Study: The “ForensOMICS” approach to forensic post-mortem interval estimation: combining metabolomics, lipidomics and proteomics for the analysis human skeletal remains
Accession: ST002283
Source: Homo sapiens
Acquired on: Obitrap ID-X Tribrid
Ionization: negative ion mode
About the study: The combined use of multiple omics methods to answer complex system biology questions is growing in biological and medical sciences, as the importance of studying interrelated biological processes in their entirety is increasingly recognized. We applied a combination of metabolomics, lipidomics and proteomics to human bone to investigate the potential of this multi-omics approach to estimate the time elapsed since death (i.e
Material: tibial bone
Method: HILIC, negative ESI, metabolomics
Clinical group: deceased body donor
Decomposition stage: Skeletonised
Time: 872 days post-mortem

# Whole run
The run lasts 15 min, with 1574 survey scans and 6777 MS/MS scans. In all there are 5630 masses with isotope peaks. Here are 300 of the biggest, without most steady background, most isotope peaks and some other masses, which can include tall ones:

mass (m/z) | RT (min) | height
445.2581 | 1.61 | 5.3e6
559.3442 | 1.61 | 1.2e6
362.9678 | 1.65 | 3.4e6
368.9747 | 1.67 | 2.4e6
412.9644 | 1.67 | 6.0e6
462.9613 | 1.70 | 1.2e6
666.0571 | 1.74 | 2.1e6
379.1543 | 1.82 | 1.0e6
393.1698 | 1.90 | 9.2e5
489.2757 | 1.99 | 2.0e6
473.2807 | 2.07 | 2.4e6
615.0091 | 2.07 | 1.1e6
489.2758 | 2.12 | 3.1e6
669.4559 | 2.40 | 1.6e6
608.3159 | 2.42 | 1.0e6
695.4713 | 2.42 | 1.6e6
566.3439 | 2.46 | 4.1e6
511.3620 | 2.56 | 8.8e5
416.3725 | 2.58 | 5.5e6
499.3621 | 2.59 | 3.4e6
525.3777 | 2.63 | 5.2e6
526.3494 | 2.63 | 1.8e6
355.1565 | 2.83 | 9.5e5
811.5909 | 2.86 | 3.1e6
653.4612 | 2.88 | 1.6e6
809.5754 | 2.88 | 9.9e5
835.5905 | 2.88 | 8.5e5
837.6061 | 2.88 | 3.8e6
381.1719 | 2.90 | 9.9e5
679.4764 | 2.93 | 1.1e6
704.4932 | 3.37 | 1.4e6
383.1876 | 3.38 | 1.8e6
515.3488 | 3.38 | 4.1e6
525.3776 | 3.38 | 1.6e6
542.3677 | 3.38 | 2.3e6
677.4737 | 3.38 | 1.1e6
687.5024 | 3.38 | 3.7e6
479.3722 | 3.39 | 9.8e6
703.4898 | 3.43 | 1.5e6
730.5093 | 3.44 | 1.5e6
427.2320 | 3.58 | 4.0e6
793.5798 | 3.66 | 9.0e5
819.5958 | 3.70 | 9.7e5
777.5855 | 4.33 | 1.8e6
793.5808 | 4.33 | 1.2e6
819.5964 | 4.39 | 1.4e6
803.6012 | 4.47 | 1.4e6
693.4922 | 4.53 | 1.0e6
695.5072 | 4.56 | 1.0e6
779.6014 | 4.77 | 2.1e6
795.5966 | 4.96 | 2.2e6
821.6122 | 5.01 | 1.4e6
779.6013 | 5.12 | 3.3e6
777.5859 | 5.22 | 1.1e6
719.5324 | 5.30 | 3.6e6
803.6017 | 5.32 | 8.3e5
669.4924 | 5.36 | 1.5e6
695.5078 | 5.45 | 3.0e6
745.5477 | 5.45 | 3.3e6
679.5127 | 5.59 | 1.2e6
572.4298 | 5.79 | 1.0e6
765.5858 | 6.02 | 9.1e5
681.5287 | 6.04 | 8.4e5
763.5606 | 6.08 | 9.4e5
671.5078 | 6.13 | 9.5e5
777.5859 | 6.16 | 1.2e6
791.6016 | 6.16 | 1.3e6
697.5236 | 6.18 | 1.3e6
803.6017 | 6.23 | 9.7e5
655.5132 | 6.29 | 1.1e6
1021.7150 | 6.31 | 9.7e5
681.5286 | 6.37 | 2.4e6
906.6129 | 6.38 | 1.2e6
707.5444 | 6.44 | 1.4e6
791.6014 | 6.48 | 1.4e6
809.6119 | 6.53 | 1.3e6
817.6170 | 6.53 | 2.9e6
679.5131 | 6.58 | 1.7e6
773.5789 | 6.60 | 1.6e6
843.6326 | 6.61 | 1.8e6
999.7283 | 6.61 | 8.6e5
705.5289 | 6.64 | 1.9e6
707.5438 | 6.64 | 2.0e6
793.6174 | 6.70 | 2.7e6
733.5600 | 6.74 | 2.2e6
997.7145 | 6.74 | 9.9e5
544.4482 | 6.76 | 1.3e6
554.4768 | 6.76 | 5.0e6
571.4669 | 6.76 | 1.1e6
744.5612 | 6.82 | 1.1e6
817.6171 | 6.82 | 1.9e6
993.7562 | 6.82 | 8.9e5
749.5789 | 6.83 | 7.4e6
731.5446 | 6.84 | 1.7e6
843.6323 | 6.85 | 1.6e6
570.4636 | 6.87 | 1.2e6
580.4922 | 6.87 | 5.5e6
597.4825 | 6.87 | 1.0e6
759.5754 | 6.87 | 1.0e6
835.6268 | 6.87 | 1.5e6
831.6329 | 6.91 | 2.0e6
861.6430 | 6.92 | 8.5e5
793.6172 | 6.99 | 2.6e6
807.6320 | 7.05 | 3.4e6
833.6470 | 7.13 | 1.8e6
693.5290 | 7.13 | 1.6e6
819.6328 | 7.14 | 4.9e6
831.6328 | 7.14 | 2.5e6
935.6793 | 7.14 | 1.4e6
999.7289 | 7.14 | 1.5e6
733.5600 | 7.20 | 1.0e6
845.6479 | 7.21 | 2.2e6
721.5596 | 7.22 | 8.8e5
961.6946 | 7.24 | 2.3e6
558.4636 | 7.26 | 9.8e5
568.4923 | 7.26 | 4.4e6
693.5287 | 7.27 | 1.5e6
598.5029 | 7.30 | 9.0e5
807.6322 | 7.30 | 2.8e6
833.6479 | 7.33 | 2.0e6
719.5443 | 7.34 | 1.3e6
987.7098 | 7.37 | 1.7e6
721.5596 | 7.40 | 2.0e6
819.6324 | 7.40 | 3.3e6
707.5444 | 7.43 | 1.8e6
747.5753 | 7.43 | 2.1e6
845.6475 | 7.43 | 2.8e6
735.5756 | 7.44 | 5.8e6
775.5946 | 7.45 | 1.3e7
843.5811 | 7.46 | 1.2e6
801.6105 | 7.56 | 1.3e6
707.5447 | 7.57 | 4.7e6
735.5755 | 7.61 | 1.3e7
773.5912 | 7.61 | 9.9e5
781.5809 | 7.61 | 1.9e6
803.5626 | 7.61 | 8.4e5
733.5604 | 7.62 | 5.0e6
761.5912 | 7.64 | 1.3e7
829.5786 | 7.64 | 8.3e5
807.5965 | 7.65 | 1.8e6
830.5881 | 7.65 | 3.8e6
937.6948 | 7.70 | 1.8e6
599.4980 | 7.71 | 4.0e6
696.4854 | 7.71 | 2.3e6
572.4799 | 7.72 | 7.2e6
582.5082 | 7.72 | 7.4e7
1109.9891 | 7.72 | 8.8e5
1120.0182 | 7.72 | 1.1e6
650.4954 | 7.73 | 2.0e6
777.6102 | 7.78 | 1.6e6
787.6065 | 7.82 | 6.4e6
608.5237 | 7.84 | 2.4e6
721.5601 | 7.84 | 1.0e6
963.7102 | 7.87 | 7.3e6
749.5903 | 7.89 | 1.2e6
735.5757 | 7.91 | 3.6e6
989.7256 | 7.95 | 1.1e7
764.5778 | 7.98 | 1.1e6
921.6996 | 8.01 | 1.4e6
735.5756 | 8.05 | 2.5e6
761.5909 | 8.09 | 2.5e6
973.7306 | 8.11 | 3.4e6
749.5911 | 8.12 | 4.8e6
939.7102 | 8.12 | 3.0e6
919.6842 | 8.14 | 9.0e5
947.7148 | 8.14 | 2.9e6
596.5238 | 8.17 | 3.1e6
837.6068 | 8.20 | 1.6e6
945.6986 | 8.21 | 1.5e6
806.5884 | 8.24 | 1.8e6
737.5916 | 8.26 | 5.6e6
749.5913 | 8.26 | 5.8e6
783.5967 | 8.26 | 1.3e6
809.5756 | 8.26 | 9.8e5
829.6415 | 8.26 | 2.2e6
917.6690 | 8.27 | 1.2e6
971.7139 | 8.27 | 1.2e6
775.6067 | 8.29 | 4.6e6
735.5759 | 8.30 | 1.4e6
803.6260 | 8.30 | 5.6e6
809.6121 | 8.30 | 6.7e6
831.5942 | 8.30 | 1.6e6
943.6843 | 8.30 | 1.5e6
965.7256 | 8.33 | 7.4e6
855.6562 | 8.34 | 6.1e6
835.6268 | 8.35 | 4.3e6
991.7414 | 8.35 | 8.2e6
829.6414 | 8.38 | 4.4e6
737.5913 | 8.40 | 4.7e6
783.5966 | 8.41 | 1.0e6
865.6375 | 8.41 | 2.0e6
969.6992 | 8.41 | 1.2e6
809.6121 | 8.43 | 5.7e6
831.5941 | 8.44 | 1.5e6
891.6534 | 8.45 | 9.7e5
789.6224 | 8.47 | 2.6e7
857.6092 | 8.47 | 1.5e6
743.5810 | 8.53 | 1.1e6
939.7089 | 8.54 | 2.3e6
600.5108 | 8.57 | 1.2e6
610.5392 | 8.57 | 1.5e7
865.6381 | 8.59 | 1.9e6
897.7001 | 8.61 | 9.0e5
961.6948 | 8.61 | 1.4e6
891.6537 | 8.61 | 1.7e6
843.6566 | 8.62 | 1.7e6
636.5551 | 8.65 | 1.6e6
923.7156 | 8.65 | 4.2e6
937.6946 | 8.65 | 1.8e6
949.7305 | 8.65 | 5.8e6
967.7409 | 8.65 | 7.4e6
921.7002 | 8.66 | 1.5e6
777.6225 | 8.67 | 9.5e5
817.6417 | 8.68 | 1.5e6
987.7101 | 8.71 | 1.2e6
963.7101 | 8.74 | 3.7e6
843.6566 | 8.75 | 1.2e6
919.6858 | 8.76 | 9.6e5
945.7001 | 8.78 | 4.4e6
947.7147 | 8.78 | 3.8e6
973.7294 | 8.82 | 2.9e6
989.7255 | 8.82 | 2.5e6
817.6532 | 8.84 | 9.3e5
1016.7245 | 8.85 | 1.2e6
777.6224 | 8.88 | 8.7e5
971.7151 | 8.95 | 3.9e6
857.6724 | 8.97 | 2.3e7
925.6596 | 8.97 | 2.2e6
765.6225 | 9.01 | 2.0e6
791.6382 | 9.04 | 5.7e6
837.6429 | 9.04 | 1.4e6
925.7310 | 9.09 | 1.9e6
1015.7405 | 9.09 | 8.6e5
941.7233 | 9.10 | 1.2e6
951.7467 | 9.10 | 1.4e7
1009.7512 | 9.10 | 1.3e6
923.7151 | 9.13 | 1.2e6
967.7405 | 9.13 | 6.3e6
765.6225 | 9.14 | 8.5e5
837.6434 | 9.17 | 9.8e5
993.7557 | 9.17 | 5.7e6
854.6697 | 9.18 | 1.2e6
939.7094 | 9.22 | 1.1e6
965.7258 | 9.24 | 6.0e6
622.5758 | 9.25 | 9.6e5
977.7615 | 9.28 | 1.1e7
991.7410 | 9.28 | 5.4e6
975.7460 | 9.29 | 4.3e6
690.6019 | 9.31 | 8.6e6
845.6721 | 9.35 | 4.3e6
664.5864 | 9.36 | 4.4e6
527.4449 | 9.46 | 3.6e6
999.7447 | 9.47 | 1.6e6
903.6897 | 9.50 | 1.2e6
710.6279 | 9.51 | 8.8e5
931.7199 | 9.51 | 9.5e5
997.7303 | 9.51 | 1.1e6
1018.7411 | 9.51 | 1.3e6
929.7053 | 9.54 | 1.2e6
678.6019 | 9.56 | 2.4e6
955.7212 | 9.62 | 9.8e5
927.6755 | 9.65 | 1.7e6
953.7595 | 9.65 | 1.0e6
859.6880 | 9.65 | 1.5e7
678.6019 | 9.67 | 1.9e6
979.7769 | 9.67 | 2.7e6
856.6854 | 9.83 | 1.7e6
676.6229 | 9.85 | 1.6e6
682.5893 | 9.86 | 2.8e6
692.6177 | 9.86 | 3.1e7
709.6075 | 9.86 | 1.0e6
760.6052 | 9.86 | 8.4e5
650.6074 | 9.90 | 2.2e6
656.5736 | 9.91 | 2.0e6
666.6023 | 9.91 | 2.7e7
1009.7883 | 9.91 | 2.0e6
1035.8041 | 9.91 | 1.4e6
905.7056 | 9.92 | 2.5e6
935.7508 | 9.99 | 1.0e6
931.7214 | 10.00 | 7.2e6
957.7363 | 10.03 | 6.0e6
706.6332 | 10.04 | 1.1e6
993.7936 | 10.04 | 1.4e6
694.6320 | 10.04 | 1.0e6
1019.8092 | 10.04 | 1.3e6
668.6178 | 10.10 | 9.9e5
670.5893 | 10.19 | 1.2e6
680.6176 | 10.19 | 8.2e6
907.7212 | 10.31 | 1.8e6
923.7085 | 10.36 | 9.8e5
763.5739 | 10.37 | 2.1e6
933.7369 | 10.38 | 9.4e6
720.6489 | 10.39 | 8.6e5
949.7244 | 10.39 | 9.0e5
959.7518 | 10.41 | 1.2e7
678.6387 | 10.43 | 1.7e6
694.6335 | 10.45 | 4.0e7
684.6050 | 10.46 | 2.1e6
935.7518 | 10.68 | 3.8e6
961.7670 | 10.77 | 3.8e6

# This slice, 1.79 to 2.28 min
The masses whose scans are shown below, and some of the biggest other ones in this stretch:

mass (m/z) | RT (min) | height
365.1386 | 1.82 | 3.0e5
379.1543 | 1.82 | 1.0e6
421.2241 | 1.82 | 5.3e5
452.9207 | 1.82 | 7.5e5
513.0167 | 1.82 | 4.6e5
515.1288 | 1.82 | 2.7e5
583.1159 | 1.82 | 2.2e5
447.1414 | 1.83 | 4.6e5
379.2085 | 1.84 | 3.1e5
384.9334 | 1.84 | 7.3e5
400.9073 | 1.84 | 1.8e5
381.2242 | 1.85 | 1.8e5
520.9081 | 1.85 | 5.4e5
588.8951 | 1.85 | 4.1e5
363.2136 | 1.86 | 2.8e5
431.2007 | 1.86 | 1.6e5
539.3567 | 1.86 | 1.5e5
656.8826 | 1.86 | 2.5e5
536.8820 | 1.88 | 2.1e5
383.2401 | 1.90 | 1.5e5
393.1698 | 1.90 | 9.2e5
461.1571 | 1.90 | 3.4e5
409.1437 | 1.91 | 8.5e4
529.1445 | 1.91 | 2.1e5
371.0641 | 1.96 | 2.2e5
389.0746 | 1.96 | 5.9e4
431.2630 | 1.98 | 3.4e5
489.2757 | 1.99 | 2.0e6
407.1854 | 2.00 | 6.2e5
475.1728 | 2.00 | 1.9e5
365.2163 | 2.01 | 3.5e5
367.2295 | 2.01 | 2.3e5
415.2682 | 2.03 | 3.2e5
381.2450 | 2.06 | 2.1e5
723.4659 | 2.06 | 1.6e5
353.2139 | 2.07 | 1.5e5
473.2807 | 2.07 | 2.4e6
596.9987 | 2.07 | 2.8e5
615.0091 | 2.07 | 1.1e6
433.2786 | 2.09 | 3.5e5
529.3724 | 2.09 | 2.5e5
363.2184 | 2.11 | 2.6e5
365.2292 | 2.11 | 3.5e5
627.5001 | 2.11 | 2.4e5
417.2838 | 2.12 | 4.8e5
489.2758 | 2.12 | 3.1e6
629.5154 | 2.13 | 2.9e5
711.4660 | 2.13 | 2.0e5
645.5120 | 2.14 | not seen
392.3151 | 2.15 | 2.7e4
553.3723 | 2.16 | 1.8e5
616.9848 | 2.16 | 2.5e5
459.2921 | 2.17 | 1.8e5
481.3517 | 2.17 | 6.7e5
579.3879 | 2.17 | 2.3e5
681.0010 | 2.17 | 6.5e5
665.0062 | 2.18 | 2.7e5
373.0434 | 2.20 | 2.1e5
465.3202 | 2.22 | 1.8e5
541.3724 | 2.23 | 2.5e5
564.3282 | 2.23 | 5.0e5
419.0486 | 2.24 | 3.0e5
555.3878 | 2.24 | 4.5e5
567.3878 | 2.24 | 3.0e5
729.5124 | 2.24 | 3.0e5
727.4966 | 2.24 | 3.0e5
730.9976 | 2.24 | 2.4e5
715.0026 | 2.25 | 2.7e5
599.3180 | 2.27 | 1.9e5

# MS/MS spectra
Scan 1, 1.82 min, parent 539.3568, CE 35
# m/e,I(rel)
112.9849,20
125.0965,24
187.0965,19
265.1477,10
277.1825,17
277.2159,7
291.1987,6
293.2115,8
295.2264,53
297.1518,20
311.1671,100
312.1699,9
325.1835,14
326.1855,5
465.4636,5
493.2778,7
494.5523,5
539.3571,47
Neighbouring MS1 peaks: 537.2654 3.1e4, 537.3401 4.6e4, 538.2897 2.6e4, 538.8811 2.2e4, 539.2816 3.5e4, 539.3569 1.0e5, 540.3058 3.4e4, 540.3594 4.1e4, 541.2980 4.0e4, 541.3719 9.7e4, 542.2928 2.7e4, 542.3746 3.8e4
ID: Best ion formula, uncertain: C30H51O8-.
Peak assignments:
125.0965 C8H13O-
187.0965 C9H15O4-
277.1825 C17H25O3-
277.2159 C18H29O2-
293.2115 C18H29O3-
295.2264 C18H31O3-
297.1518 C12H25O8-
311.1671 C13H27O8-
325.1835 C14H29O8-
539.3571 C30H51O8- (precursor)

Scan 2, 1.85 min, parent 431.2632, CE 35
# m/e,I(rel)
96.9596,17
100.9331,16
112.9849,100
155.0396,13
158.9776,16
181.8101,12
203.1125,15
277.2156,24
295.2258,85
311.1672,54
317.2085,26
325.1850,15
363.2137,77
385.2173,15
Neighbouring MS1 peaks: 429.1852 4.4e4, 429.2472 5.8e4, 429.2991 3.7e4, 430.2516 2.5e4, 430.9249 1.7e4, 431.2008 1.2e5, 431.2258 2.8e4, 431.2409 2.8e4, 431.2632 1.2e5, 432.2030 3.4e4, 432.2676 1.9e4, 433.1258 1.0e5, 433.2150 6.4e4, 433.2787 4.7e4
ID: Best ion formula, uncertain: C22H39O8-. Another ion of the same compound would help confirm this. The spectrum may be mixed.
Peak assignments:
277.2156 C18H29O2- (C4H10O6 lost)
295.2258 C18H31O3- (C4H8O5 lost)
311.1672 C13H27O8- (C9H12 lost)
317.2085 C20H29O3-
325.1850 C14H29O8- (C8H10 lost)
363.2137 C21H31O5-

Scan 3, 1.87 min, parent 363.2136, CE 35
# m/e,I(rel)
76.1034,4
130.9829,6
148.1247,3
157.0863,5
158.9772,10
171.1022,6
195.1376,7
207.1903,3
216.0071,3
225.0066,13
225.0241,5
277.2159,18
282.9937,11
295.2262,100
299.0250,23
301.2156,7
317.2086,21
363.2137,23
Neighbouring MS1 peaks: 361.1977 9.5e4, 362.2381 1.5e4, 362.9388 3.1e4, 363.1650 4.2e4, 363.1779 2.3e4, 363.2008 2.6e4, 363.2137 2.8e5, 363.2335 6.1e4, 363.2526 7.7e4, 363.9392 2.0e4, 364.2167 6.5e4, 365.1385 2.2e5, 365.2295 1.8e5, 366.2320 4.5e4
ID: Neutral losses: CH2O2 to 317.2086. Candidate ion formulas, none certain: C21H31O5- 0.36.

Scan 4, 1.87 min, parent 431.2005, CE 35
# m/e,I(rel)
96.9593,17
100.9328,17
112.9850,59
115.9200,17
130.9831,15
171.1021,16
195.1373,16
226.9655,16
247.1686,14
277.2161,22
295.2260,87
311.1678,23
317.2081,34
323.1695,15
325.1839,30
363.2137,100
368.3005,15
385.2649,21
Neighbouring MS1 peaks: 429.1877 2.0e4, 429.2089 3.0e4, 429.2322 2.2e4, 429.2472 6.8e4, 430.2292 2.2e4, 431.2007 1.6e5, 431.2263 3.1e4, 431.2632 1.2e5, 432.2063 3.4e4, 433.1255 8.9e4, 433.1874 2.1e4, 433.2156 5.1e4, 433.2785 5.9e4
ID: Reads as magnesium adduct ion (MgC15H36N2O8Cl-).

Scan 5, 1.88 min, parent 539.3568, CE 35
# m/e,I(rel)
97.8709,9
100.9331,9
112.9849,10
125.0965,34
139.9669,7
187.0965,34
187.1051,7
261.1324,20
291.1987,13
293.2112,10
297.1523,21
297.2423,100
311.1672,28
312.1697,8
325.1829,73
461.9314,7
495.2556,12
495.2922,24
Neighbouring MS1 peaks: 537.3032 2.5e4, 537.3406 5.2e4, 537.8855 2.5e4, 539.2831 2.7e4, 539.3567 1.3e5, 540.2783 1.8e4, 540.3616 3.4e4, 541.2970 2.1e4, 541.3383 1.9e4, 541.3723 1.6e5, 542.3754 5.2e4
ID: Best ion formula, uncertain: C30H51O8-.
Peak assignments:
125.0965 C8H13O-
187.0965 C9H15O4-
261.1324 C12H21O6-
293.2112 C18H29O3-
297.1523 C12H25O8-
297.2423 C18H33O3-
311.1672 C13H27O8-
325.1829 C14H29O8-
495.2922 C27H43O8- (C3H8 lost)

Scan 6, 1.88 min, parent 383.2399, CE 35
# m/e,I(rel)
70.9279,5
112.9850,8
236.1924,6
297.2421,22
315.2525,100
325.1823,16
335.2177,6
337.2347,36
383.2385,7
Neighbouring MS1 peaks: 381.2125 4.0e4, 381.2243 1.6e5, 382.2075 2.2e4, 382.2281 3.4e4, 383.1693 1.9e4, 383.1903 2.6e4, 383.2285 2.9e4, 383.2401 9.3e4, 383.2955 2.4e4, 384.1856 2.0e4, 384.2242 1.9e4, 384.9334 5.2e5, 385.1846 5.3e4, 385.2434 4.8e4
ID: Neutral losses: CH2O2 to 337.2347. The spectrum may be mixed.

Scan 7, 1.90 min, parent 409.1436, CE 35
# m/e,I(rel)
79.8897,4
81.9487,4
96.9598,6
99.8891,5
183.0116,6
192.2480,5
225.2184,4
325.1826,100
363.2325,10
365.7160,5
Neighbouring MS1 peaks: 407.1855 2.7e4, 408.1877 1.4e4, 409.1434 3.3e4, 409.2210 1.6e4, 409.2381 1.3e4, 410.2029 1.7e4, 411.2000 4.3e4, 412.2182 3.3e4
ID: Candidate ion formulas, none certain: C24H25O4S- 0.12.

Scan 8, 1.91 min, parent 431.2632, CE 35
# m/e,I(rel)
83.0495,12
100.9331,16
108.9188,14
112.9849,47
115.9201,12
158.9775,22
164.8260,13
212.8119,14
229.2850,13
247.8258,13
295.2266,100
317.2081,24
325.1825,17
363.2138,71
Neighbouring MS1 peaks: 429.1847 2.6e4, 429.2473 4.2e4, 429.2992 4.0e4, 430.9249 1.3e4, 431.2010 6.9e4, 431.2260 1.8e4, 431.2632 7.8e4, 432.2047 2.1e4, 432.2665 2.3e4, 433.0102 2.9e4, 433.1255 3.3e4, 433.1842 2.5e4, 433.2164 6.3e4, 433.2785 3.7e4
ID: Best ion formula, uncertain: C22H39O8-. Another ion of the same compound would help confirm this. The spectrum may be mixed.
Peak assignments:
83.0495 C5H7O-
295.2266 C18H31O3- (C4H8O5 lost)
317.2081 C20H29O3-
325.1825 C14H29O8- (C8H10 lost)
363.2138 C21H31O5-

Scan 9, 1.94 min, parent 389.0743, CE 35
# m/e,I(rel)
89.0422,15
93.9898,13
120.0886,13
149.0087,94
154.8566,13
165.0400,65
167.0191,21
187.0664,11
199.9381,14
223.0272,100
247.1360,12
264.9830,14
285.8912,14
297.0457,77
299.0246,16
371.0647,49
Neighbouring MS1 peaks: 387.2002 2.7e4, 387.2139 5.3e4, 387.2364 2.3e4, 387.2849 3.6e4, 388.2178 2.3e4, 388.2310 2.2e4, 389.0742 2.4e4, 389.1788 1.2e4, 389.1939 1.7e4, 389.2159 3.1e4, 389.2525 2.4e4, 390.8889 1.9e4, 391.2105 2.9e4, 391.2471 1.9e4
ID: Neutral losses: H2O to 371.0647. Candidate ion formulas, none certain: C14H18N2O9P- 0.72; C17H17N4O3S2- 0.14; C16H13N4O8- 0.13. The first would be C14H19N2O9P as [M-H]-. If C14H18N2O9P-: assigned ions: 371.0647 C14H16N2O8P-, 299.0246 C7H12N2O9P-, 297.0457 C8H14N2O8P-, 223.0272 C9H8N2O3P-, 165.0400 C5H9O6-, 149.0087 C4H5O6-. The spectrum may be mixed.

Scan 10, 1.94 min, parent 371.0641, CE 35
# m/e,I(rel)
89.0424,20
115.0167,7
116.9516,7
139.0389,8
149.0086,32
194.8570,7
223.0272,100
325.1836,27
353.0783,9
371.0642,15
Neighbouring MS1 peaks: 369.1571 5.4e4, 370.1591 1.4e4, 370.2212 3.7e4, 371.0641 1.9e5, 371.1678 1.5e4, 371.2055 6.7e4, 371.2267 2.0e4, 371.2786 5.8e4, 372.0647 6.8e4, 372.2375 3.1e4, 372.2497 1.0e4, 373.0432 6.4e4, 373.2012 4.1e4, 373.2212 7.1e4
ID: Candidate ion formulas, none certain: C17H15N4O2S2- 0.15.

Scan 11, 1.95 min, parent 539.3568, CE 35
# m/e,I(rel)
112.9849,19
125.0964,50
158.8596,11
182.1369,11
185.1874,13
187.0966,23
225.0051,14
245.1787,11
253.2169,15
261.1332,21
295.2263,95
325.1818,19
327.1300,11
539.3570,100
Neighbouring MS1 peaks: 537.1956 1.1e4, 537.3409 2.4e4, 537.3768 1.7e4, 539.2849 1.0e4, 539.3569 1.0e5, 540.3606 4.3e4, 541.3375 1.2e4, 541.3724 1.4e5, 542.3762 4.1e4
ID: Likely formula C30H52O8 ([M-H]-, ion C30H51O8-).
Peak assignments:
125.0964 C8H13O-
187.0966 C9H15O4-
225.0051 C9H5O7-
253.2169 C16H29O2-
261.1332 C12H21O6-
295.2263 C18H31O3-
539.3570 C30H51O8- (precursor)

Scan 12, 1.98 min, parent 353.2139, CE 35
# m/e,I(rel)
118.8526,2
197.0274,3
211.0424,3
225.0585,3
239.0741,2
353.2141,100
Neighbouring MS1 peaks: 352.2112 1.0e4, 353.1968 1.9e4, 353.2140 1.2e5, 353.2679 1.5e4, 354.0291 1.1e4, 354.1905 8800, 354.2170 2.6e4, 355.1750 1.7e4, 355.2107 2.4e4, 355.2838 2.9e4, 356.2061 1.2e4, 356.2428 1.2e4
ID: Best ion formula, uncertain: C20H33O3S-.
Peak assignments:
197.0274 C9H9O3S- (C11H24 lost)
211.0424 C10H11O3S- (C10H22 lost)
225.0585 C11H13O3S- (C9H20 lost)
239.0741 C12H15O3S- (C8H18 lost)
353.2141 C20H33O3S- (precursor)
Structure candidates for C20H34O3S [M-H]-, most likely first:
0.09 4-dodecan-4-yl-2,5-dimethylbenzenesulfonic acid, CCCCCCCCC(CCC)c1cc(C)c(S(=O)(=O)O)cc1C
0.06 5-dodecan-5-yl-2,4-dimethylbenzenesulfonic acid, CCCCCCCC(CCCC)c1cc(S(=O)(=O)O)c(C)cc1C
0.05 4-tetradecylbenzenesulfonic acid, CCCCCCCCCCCCCCc1ccc(S(=O)(=O)O)cc1
0.80 not listed

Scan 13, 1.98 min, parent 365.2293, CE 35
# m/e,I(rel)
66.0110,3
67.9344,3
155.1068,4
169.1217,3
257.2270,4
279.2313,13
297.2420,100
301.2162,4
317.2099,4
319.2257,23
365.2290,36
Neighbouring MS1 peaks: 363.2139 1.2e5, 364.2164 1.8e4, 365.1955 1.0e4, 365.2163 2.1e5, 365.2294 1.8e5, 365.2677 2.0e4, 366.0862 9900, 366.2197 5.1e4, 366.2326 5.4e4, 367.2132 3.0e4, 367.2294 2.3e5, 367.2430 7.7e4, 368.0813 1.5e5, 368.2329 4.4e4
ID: Candidate ion formulas, none certain: C21H33O5- 0.55. If C21H33O5-: assigned product ions: 319.2257 C20H31O3-, 279.2313 C18H31O2-. The spectrum may be mixed.

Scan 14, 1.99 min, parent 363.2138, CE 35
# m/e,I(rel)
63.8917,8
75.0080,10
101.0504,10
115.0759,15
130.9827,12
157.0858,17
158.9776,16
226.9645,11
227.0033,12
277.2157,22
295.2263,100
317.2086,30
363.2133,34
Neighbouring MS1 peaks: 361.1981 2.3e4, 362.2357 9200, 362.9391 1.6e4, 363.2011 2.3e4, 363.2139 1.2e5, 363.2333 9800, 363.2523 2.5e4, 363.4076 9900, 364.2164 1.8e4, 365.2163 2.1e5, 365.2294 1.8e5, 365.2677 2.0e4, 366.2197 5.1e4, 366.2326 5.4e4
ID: Neutral losses: CH2O2 to 317.2086. Candidate ion formulas, none certain: C21H31O5- 0.26.

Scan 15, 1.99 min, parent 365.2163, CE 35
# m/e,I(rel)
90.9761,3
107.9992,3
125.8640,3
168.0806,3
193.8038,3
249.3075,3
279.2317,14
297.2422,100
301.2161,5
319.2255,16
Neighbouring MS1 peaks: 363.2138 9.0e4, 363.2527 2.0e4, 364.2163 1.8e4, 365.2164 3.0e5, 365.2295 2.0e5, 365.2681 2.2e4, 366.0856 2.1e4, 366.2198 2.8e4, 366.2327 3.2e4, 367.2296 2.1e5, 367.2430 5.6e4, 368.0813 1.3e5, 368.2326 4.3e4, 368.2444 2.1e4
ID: Candidate ion formulas, none certain: C21H33O3S- 0.12.

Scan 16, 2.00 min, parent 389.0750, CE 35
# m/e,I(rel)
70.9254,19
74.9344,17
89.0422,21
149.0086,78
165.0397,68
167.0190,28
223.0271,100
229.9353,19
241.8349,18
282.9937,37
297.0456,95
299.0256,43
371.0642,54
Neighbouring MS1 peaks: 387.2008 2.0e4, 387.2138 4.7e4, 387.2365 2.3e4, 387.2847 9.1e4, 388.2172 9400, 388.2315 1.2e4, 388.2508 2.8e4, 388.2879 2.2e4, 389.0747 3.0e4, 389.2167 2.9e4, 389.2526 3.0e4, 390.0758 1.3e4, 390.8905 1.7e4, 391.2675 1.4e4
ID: Neutral losses: H2O to 371.0642. The spectrum may be mixed.

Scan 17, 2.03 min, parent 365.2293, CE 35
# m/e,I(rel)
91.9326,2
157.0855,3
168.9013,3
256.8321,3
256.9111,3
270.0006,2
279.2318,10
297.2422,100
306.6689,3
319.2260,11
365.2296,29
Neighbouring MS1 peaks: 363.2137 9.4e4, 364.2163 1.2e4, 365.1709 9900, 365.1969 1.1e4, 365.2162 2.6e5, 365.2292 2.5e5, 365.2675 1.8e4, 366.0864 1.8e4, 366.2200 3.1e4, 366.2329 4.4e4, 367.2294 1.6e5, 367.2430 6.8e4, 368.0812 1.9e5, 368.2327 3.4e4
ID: Candidate ion formulas, none certain: C21H33O5- 0.50. If C21H33O5-: assigned product ions: 319.2260 C20H31O3-, 279.2318 C18H31O2-. The spectrum may be mixed.

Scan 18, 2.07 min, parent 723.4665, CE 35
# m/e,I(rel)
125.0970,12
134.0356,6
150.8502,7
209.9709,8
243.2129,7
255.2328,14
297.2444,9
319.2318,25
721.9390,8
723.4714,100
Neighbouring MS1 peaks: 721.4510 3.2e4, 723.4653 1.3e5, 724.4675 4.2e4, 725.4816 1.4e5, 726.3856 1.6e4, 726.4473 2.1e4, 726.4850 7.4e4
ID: Likely formula C36H66O7 ([M+CF3COO]-, ion C38H66F3O9-). Another ion of the same compound would help confirm this.
Peak assignments:
125.0970 C8H13O-
255.2328 C16H31O2-
297.2444 C18H33O3-
723.4714 C38H66F3O9- (precursor)

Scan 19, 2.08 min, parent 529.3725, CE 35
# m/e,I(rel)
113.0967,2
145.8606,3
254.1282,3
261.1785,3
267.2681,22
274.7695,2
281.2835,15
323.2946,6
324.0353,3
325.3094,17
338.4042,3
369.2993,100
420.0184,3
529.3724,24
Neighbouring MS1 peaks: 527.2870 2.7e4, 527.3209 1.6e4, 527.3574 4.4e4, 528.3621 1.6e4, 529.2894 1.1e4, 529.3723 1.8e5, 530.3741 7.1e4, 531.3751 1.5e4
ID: Likely formula C29H54O8 ([M-H]-, ion C29H53O8-). This scan alone may not settle the call.
Peak assignments:
267.2681 C18H35O-
281.2835 C19H37O-
323.2946 C21H39O2-
325.3094 C21H41O2-
369.2993 C22H41O4- (C7H12O4 lost)
529.3724 C29H53O8- (precursor)

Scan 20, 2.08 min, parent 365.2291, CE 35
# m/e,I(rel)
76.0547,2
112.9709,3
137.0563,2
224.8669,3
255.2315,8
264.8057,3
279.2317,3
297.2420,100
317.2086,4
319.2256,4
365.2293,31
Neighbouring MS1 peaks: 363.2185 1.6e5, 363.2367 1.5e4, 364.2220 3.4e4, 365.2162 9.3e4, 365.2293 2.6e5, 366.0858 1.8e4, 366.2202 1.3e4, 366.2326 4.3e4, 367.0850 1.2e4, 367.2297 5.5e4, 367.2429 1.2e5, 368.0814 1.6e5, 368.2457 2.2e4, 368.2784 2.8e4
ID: No confident match or formula.

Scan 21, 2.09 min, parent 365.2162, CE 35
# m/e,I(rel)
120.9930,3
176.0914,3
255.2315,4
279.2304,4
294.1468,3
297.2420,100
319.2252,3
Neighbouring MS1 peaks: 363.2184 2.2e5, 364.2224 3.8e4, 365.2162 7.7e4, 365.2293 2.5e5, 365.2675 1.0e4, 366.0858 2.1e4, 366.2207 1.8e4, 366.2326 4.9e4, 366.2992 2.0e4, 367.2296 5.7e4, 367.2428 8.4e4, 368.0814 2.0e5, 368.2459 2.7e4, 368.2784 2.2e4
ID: Candidate ion formulas, none certain: C21H33O3S- 0.22. The spectrum may be mixed.

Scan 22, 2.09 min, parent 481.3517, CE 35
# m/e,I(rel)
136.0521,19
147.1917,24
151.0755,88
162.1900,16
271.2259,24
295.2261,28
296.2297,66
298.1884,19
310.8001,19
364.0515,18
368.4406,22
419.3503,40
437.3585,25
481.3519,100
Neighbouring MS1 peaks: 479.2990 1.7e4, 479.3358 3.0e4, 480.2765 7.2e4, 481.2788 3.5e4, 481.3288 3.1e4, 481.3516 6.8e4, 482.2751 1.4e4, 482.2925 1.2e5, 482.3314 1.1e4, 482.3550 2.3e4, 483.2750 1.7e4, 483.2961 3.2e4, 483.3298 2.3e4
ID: Ion formula C28H49O6-; adduct and structure open. This scan alone may not settle the call.
Peak assignments:
151.0755 C9H11O2-
271.2259 C16H31O3-
295.2261 C18H31O3- (C10H18O3 lost)
419.3503 C27H47O3- (CH2O3 lost)
437.3585 C27H49O4- (CO2 lost)
481.3519 C28H49O6- (precursor)

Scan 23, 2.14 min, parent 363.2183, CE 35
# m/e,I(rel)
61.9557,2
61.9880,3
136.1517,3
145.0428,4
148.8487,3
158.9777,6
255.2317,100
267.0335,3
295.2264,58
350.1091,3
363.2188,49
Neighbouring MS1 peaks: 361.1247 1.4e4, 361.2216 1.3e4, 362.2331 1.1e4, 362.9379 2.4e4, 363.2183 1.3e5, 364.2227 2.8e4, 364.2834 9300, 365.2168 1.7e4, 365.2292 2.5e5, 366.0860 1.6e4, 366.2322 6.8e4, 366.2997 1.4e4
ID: Best ion formula, uncertain: C18H35O5S-. This scan alone may not settle the call.
Peak assignments:
255.2317 C16H31O2- (C2H4O3S lost)
295.2264 C18H31O3-
363.2188 C18H35O5S- (precursor)
Structure candidates for C18H36O5S [M-H]-, most likely first:
0.22 2-hexadecanoyloxyethanesulfonic acid, CCCCCCCCCCCCCCCC(=O)OCCS(=O)(=O)O
0.04 1-hydroxyethylsulfonyl hexadecanoate, CCCCCCCCCCCCCCCC(=O)OS(=O)(=O)C(C)O
0.74 not listed

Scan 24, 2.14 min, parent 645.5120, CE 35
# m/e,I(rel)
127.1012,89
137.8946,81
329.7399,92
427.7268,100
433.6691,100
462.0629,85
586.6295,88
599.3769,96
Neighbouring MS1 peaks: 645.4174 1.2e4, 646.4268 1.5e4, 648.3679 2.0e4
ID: Reads as inorganic or metal-containing ion.

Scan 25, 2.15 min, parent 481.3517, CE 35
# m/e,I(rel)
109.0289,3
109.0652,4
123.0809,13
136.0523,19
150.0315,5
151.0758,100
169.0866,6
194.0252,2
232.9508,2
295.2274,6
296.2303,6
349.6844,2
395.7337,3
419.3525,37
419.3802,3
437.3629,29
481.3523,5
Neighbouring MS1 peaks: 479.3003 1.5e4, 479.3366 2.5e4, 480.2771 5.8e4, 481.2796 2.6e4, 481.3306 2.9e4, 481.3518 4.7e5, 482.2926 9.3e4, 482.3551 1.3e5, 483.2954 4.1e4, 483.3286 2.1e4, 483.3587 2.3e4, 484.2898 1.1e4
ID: Likely formula C28H50O6 ([M-H]-, ion C28H49O6-).
Peak assignments:
109.0652 C7H9O-
123.0809 C8H11O-
151.0758 C9H11O2-
169.0866 C9H13O3-
295.2274 C18H31O3- (C10H18O3 lost)
419.3525 C27H47O3- (CH2O3 lost)
437.3629 C27H49O4- (CO2 lost)
481.3523 C28H49O6- (precursor)

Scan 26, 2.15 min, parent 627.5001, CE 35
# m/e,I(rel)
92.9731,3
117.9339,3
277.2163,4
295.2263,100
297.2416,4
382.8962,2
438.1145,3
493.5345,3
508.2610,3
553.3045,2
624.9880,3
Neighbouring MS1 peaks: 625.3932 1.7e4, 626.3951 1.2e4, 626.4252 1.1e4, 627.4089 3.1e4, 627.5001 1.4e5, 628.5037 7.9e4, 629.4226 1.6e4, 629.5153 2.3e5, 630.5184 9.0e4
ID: Candidate ion formulas, none certain: C40H67O5- 0.46.

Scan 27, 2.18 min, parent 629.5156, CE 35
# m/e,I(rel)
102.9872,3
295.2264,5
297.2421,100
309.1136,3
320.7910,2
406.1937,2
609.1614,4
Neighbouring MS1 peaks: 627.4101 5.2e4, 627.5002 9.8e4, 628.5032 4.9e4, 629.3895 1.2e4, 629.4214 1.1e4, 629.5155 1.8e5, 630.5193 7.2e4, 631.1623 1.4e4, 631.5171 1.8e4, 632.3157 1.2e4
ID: Candidate ion formulas, none certain: C40H69O5- 0.60. The first would be C40H70O5 as [M-H]-. If C40H69O5-: fragments: 297.2421 C18H33O3-, 295.2264 C18H31O3-.

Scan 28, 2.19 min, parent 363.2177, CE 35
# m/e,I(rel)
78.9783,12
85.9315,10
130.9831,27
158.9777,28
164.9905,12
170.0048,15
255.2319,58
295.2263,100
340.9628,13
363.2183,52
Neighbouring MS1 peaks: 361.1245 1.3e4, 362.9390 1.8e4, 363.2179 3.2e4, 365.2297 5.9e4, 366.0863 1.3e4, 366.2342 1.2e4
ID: Best ion formula, uncertain: C18H35O5S-. This scan alone may not settle the call.
Peak assignments:
255.2319 C16H31O2- (C2H4O3S lost)
295.2263 C18H31O3-
363.2183 C18H35O5S- (precursor)
Structure candidates for C18H36O5S [M-H]-, most likely first:
0.22 2-hexadecanoyloxyethanesulfonic acid, CCCCCCCCCCCCCCCC(=O)OCCS(=O)(=O)O
0.04 1-hydroxyethylsulfonyl hexadecanoate, CCCCCCCCCCCCCCCC(=O)OS(=O)(=O)C(C)O
0.74 not listed

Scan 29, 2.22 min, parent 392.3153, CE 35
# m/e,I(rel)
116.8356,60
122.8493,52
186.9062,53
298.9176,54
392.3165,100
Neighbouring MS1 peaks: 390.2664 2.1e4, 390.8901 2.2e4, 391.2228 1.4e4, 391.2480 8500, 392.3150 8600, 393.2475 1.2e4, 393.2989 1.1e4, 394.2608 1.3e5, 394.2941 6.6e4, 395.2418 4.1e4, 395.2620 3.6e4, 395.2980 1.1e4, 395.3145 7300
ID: Ion formula C24H42NO3-; adduct and structure open. This scan alone may not settle the call. Much of the strong signal is not assigned to this ion.

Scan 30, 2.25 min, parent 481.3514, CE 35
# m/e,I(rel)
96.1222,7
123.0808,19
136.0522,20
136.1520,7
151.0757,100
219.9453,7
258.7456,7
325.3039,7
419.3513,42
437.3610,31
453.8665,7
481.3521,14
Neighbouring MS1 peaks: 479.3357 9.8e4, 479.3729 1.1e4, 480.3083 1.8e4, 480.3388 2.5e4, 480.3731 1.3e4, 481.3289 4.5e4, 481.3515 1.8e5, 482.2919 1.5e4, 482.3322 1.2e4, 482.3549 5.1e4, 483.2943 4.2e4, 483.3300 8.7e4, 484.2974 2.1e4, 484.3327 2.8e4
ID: Likely formula C28H50O6 ([M-H]-, ion C28H49O6-).
Peak assignments:
123.0808 C8H11O-
151.0757 C9H11O2-
419.3513 C27H47O3- (CH2O3 lost)
437.3610 C27H49O4- (CO2 lost)
481.3521 C28H49O6- (precursor)

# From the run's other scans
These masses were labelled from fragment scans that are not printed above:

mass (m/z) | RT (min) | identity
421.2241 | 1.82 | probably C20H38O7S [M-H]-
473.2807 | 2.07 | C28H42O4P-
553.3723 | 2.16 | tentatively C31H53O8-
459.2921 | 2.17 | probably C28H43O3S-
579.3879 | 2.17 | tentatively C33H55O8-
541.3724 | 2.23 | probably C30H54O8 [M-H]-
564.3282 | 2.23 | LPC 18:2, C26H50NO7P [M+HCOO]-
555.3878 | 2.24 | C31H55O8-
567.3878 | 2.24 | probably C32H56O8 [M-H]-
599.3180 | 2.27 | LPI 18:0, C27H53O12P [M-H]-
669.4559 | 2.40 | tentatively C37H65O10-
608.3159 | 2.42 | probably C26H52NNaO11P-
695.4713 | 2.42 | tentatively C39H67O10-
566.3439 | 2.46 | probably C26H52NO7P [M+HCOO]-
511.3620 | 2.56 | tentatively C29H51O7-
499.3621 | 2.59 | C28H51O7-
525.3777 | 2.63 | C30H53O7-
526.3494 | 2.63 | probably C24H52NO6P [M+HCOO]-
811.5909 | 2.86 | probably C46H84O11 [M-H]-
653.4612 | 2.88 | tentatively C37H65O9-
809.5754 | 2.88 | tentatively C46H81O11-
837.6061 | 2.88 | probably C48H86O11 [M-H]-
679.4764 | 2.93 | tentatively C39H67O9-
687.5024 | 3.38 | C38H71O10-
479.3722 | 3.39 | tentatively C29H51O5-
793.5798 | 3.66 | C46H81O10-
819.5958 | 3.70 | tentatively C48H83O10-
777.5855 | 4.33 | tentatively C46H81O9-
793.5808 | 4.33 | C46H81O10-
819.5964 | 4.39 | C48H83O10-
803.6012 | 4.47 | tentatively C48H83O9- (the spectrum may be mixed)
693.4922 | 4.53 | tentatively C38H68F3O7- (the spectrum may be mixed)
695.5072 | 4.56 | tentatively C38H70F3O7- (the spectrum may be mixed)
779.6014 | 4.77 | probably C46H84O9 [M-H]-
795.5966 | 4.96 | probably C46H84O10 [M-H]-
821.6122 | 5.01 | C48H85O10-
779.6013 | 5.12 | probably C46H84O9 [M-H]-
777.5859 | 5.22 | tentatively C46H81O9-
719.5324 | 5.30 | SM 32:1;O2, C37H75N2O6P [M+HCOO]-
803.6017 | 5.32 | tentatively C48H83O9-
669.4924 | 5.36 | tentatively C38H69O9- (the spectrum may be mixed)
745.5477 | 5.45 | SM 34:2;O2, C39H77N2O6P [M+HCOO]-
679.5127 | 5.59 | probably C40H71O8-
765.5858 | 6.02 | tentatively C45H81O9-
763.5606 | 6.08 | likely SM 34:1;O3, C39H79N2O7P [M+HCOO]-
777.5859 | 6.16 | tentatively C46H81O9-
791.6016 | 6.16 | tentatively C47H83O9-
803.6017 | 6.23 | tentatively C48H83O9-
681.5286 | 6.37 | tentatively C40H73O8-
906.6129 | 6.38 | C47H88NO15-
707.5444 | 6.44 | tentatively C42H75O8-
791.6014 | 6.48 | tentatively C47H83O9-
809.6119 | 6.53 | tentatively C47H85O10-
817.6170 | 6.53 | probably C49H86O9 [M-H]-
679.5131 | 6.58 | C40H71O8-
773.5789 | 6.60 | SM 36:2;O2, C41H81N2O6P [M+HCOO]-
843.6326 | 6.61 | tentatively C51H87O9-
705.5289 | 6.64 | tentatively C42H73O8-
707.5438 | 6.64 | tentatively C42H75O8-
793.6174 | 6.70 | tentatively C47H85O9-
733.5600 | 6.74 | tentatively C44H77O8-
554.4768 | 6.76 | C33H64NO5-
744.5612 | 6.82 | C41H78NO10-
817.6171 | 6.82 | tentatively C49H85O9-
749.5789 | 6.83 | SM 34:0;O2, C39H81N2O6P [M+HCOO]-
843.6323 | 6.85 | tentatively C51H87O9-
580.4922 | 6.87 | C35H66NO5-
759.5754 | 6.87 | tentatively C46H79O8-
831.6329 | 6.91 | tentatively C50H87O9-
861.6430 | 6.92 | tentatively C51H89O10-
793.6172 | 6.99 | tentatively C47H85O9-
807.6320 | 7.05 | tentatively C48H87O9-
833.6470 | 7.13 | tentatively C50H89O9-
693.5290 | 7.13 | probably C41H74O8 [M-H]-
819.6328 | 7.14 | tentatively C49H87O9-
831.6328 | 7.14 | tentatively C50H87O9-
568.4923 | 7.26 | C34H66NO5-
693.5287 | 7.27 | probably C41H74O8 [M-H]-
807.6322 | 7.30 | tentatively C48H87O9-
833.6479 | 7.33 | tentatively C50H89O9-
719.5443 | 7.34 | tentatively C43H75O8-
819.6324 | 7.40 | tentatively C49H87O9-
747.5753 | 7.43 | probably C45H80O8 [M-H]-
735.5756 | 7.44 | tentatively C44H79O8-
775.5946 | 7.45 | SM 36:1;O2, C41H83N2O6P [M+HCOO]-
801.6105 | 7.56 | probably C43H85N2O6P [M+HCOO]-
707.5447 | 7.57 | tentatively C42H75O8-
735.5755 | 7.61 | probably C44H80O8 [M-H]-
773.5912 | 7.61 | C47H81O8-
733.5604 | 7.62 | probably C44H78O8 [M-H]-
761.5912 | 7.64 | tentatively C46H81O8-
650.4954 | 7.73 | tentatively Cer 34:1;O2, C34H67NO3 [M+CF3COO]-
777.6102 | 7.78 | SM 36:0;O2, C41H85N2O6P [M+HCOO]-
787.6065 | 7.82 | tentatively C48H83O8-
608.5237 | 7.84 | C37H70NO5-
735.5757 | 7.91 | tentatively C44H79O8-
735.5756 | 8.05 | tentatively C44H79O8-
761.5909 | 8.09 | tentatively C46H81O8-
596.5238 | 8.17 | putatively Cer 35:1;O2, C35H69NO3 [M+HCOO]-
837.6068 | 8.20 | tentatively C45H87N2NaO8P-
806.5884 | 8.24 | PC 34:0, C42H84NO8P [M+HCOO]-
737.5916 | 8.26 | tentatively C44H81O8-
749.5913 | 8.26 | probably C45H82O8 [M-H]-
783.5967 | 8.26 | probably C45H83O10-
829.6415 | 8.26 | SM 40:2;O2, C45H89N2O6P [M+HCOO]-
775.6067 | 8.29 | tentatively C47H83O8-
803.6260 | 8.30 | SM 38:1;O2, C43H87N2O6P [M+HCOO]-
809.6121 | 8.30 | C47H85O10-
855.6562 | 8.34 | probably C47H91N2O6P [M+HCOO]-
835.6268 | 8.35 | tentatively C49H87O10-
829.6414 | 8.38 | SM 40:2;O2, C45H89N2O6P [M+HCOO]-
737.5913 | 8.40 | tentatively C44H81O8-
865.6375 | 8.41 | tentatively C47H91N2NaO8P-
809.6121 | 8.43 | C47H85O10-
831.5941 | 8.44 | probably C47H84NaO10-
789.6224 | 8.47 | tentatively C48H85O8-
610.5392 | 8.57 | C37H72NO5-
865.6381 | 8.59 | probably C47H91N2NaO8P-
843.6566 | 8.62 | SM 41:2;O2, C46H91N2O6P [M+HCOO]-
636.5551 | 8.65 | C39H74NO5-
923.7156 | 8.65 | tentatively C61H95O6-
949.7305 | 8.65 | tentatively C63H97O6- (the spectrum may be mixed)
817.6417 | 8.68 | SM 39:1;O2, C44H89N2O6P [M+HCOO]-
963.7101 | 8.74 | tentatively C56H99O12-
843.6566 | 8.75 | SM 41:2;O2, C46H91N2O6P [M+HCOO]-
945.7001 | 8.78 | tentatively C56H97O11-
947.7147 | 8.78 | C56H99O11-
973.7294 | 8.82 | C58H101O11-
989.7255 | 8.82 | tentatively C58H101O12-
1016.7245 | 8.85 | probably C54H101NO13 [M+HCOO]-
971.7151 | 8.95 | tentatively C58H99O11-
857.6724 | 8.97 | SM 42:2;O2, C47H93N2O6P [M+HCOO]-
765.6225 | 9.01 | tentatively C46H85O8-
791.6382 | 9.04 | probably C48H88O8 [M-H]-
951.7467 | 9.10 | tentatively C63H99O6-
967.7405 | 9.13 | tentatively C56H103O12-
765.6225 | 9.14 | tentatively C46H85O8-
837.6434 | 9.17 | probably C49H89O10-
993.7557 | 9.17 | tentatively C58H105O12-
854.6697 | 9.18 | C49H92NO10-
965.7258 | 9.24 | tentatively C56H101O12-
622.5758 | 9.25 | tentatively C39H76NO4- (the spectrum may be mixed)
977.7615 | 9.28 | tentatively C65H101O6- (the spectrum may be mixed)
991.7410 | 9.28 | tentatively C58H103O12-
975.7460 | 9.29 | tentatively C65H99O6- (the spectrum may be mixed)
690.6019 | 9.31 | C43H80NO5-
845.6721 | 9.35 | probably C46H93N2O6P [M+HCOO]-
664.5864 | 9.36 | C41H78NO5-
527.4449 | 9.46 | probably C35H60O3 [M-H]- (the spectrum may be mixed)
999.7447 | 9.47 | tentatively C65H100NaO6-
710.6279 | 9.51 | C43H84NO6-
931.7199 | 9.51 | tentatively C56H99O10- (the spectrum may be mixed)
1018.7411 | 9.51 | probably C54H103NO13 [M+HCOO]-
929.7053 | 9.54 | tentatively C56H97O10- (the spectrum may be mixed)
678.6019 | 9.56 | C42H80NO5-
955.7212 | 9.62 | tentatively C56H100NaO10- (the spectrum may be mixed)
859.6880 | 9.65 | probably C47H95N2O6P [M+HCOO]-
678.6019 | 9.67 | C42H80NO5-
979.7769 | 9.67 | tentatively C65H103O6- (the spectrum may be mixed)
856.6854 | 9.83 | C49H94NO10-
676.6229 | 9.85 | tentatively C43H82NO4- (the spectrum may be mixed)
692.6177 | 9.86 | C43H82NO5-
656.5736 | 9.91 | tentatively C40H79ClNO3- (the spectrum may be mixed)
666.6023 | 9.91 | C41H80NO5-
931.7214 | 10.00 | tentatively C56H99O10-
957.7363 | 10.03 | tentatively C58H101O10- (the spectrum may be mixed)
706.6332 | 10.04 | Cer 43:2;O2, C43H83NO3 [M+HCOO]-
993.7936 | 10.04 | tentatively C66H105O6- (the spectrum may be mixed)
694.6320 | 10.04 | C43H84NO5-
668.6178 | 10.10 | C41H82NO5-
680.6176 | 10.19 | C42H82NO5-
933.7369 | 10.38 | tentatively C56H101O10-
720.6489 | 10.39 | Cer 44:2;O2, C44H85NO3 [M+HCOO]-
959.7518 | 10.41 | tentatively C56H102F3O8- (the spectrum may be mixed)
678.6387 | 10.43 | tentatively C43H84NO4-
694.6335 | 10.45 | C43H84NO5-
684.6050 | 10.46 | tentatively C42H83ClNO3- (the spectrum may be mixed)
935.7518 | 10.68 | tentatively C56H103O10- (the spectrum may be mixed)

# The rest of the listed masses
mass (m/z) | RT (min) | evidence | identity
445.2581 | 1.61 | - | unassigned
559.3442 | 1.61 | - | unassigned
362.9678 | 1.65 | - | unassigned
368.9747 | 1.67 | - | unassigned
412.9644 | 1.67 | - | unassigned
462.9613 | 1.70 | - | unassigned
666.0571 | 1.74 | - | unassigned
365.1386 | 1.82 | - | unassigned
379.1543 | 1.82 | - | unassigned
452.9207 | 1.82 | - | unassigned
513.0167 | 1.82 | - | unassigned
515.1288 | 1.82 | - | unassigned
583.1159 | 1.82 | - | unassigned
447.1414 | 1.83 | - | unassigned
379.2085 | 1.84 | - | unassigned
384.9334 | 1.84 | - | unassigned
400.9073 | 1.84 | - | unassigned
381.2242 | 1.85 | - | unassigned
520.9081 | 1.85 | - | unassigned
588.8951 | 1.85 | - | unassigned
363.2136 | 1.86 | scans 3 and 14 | unassigned
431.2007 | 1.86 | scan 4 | probably a magnesium adduct ion
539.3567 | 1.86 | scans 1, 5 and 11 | probably C30H52O8 [M-H]-
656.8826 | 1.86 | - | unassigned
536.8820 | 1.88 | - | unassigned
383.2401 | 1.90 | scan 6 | unassigned
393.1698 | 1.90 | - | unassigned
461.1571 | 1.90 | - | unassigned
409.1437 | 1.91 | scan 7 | unassigned
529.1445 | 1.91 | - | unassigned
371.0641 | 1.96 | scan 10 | unassigned
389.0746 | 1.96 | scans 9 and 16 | unassigned
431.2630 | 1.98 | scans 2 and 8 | tentatively C22H39O8- (the spectrum may be mixed)
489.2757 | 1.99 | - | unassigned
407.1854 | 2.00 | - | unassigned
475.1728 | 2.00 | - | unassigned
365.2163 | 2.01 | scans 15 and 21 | unassigned
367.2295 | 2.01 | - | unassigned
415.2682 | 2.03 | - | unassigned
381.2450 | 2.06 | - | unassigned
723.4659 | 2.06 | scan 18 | probably C36H66O7 [M+CF3COO]-
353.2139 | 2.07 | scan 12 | tentatively C20H33O3S-
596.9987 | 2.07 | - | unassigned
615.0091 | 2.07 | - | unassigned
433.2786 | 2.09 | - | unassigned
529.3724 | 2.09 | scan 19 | probably C29H54O8 [M-H]-
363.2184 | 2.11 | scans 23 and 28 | tentatively C18H35O5S-
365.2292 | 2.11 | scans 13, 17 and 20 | unassigned
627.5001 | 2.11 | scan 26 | unassigned
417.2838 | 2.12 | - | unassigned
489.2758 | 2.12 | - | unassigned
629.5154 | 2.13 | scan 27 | unassigned
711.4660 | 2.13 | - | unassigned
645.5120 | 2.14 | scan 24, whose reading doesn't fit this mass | unassigned
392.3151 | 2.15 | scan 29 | probably C24H42NO3- (the spectrum may be mixed)
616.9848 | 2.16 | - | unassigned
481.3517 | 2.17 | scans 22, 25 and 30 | probably C28H50O6 [M-H]-
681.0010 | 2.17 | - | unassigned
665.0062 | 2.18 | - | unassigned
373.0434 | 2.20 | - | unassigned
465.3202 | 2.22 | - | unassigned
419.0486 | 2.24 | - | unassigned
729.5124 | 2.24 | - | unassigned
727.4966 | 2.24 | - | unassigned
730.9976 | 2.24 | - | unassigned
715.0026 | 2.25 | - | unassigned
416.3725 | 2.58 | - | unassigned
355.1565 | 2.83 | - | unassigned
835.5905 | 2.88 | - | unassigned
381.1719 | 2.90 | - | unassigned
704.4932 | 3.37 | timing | probably [M+NO3]- of the molecule that gives 687.5024 (C37H70O8)
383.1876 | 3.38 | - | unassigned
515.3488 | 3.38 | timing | probably [M+Cl]- of the molecule that gives 479.3722 (tentatively C29H52O5)
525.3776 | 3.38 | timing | probably [M+HCOO]- of the molecule that gives 479.3722 (tentatively C29H52O5)
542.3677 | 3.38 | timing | probably [M+NO3]- of the molecule that gives 479.3722 (tentatively C29H52O5)
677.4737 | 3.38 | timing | probably [M+Cl]- of the molecule that gives 687.5024 (C37H70O8)
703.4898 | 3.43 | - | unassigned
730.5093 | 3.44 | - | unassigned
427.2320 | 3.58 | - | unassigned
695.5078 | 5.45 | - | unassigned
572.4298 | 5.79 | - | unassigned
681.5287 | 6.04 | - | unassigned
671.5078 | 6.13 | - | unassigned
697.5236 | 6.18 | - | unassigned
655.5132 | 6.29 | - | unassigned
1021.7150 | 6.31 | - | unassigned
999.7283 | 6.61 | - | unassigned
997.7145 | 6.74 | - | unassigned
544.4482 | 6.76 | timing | probably [M+Cl]- of the molecule that gives 554.4768 (C32H63NO3)
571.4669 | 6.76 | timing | probably [M+NO3]- of the molecule that gives 554.4768 (C32H63NO3)
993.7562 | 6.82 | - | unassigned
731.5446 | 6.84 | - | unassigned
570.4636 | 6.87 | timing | probably [M+Cl]- of the molecule that gives 580.4922 (C34H65NO3)
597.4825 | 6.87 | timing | probably [M+NO3]- of the molecule that gives 580.4922 (C34H65NO3)
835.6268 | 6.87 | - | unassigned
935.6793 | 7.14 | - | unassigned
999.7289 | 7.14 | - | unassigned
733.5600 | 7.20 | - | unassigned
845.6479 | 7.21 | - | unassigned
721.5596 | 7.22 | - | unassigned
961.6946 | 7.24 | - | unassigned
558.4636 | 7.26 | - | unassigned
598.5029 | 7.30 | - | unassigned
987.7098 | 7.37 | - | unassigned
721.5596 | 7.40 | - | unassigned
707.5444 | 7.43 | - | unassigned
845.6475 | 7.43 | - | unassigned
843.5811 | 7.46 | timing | probably [M+HCOO+HCOONa]- of the molecule that gives 775.5946 (SM 36:1;O2)
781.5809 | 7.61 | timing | probably [M+HCOO]- of the molecule that gives 735.5755 (C44H80O8)
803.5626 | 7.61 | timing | probably [M-H+HCOONa]- of the molecule that gives 735.5755 (C44H80O8)
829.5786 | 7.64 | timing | probably [M-H+HCOONa]- of the molecule that gives 761.5912 (tentatively C46H82O8)
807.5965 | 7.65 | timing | probably [M+HCOO]- of the molecule that gives 761.5912 (tentatively C46H82O8)
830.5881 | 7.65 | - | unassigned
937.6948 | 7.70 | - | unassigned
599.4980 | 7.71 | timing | probably [M+NO3]- of the molecule that gives 650.4954 (tentatively Cer 34:1;O2)
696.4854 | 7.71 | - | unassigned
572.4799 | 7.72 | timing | probably [M+Cl]- of the molecule that gives 650.4954 (tentatively Cer 34:1;O2)
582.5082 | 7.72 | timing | probably [M+HCOO]- of the molecule that gives 650.4954 (tentatively Cer 34:1;O2)
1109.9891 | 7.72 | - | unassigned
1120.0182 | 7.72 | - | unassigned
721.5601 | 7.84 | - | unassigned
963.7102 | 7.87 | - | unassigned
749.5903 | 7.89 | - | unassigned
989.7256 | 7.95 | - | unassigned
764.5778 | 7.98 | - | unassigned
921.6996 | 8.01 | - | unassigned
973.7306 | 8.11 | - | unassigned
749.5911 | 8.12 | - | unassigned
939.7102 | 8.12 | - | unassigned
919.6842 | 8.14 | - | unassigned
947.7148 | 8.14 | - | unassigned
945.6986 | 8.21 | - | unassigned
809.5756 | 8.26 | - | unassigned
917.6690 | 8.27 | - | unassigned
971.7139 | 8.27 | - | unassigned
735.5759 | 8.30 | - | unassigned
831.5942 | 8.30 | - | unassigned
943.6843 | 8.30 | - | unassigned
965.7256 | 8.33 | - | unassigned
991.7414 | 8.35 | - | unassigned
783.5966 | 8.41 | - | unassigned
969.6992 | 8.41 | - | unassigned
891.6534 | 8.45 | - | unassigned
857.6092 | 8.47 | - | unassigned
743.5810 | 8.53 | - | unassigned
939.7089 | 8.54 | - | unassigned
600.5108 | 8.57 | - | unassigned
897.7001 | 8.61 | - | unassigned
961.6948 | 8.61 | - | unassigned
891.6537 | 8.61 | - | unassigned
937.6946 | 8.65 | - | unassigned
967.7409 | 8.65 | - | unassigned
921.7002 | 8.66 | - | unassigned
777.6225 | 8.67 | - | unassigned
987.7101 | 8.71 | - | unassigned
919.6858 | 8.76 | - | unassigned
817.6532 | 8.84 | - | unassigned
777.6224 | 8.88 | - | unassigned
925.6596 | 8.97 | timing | probably [M+HCOO+HCOONa]- of the molecule that gives 857.6724 (SM 42:2;O2)
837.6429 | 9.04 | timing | probably [M+HCOO]- of the molecule that gives 791.6382 (C48H88O8)
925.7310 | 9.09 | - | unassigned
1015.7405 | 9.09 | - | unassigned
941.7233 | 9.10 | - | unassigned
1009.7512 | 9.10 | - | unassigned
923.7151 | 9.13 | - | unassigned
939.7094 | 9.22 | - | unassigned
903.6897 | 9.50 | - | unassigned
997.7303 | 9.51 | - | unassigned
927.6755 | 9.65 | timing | probably [M+HCOO+HCOONa]- of the molecule that gives 859.6880 (C47H95N2O6P)
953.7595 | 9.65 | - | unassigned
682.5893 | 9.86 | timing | probably [M+Cl]- of the molecule that gives 692.6177 (C42H81NO3)
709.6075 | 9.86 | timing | probably [M+NO3]- of the molecule that gives 692.6177 (C42H81NO3)
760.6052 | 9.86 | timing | probably [M+HCOO+HCOONa]- of the molecule that gives 692.6177 (C42H81NO3)
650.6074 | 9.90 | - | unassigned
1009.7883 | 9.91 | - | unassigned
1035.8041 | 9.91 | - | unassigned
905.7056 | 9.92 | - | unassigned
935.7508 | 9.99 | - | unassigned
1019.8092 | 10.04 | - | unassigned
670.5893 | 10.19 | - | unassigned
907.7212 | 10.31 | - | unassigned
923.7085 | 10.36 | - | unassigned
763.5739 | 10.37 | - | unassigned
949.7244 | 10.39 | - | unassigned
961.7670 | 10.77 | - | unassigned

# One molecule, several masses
- At 3.38 min, 3 masses probably come from one molecule, C37H70O8: 687.5024 [M+HCOO]-, 677.4737 [M+Cl]- and 704.4932 [M+NO3]-.
- At 3.39 min, 4 masses probably come from one molecule, C29H52O5: 479.3722 [M-H]-, 525.3776 [M+HCOO]-, 515.3488 [M+Cl]- and 542.3677 [M+NO3]-.
- At 6.76 min, 3 masses probably come from one molecule, C32H63NO3: 554.4768 [M+HCOO]-, 544.4482 [M+Cl]- and 571.4669 [M+NO3]-.
- At 6.87 min, 3 masses probably come from one molecule, C34H65NO3: 580.4922 [M+HCOO]-, 570.4636 [M+Cl]- and 597.4825 [M+NO3]-.
- At 7.45 min, 2 masses probably come from one molecule, SM 36:1;O2 (C41H83N2O6P): 775.5946 [M+HCOO]- and 843.5811 [M+HCOO+HCOONa]-.
- At 7.61 min, 3 masses probably come from one molecule, C44H80O8: 735.5755 [M-H]-, 781.5809 [M+HCOO]- and 803.5626 [M-H+HCOONa]-.
- At 7.64 min, 3 masses probably come from one molecule, C46H82O8: 761.5912 [M-H]-, 807.5965 [M+HCOO]- and 829.5786 [M-H+HCOONa]-.
- At 7.73 min, 4 masses probably come from one molecule, tentatively Cer 34:1;O2 (C34H67NO3): 650.4954 [M+CF3COO]-, 582.5082 [M+HCOO]-, 572.4799 [M+Cl]- and 599.4980 [M+NO3]-.
- At 8.97 min, 2 masses probably come from one molecule, SM 42:2;O2 (C47H93N2O6P): 857.6724 [M+HCOO]- and 925.6596 [M+HCOO+HCOONa]-.
- At 9.04 min, 2 masses probably come from one molecule, C48H88O8: 791.6382 [M-H]- and 837.6429 [M+HCOO]-.
- At 9.65 min, 2 masses probably come from one molecule, C47H95N2O6P: 859.6880 [M+HCOO]- and 927.6755 [M+HCOO+HCOONa]-.
- At 9.86 min, 4 masses probably come from one molecule, C42H81NO3: 692.6177 [M+HCOO]-, 682.5893 [M+Cl]-, 709.6075 [M+NO3]- and 760.6052 [M+HCOO+HCOONa]-.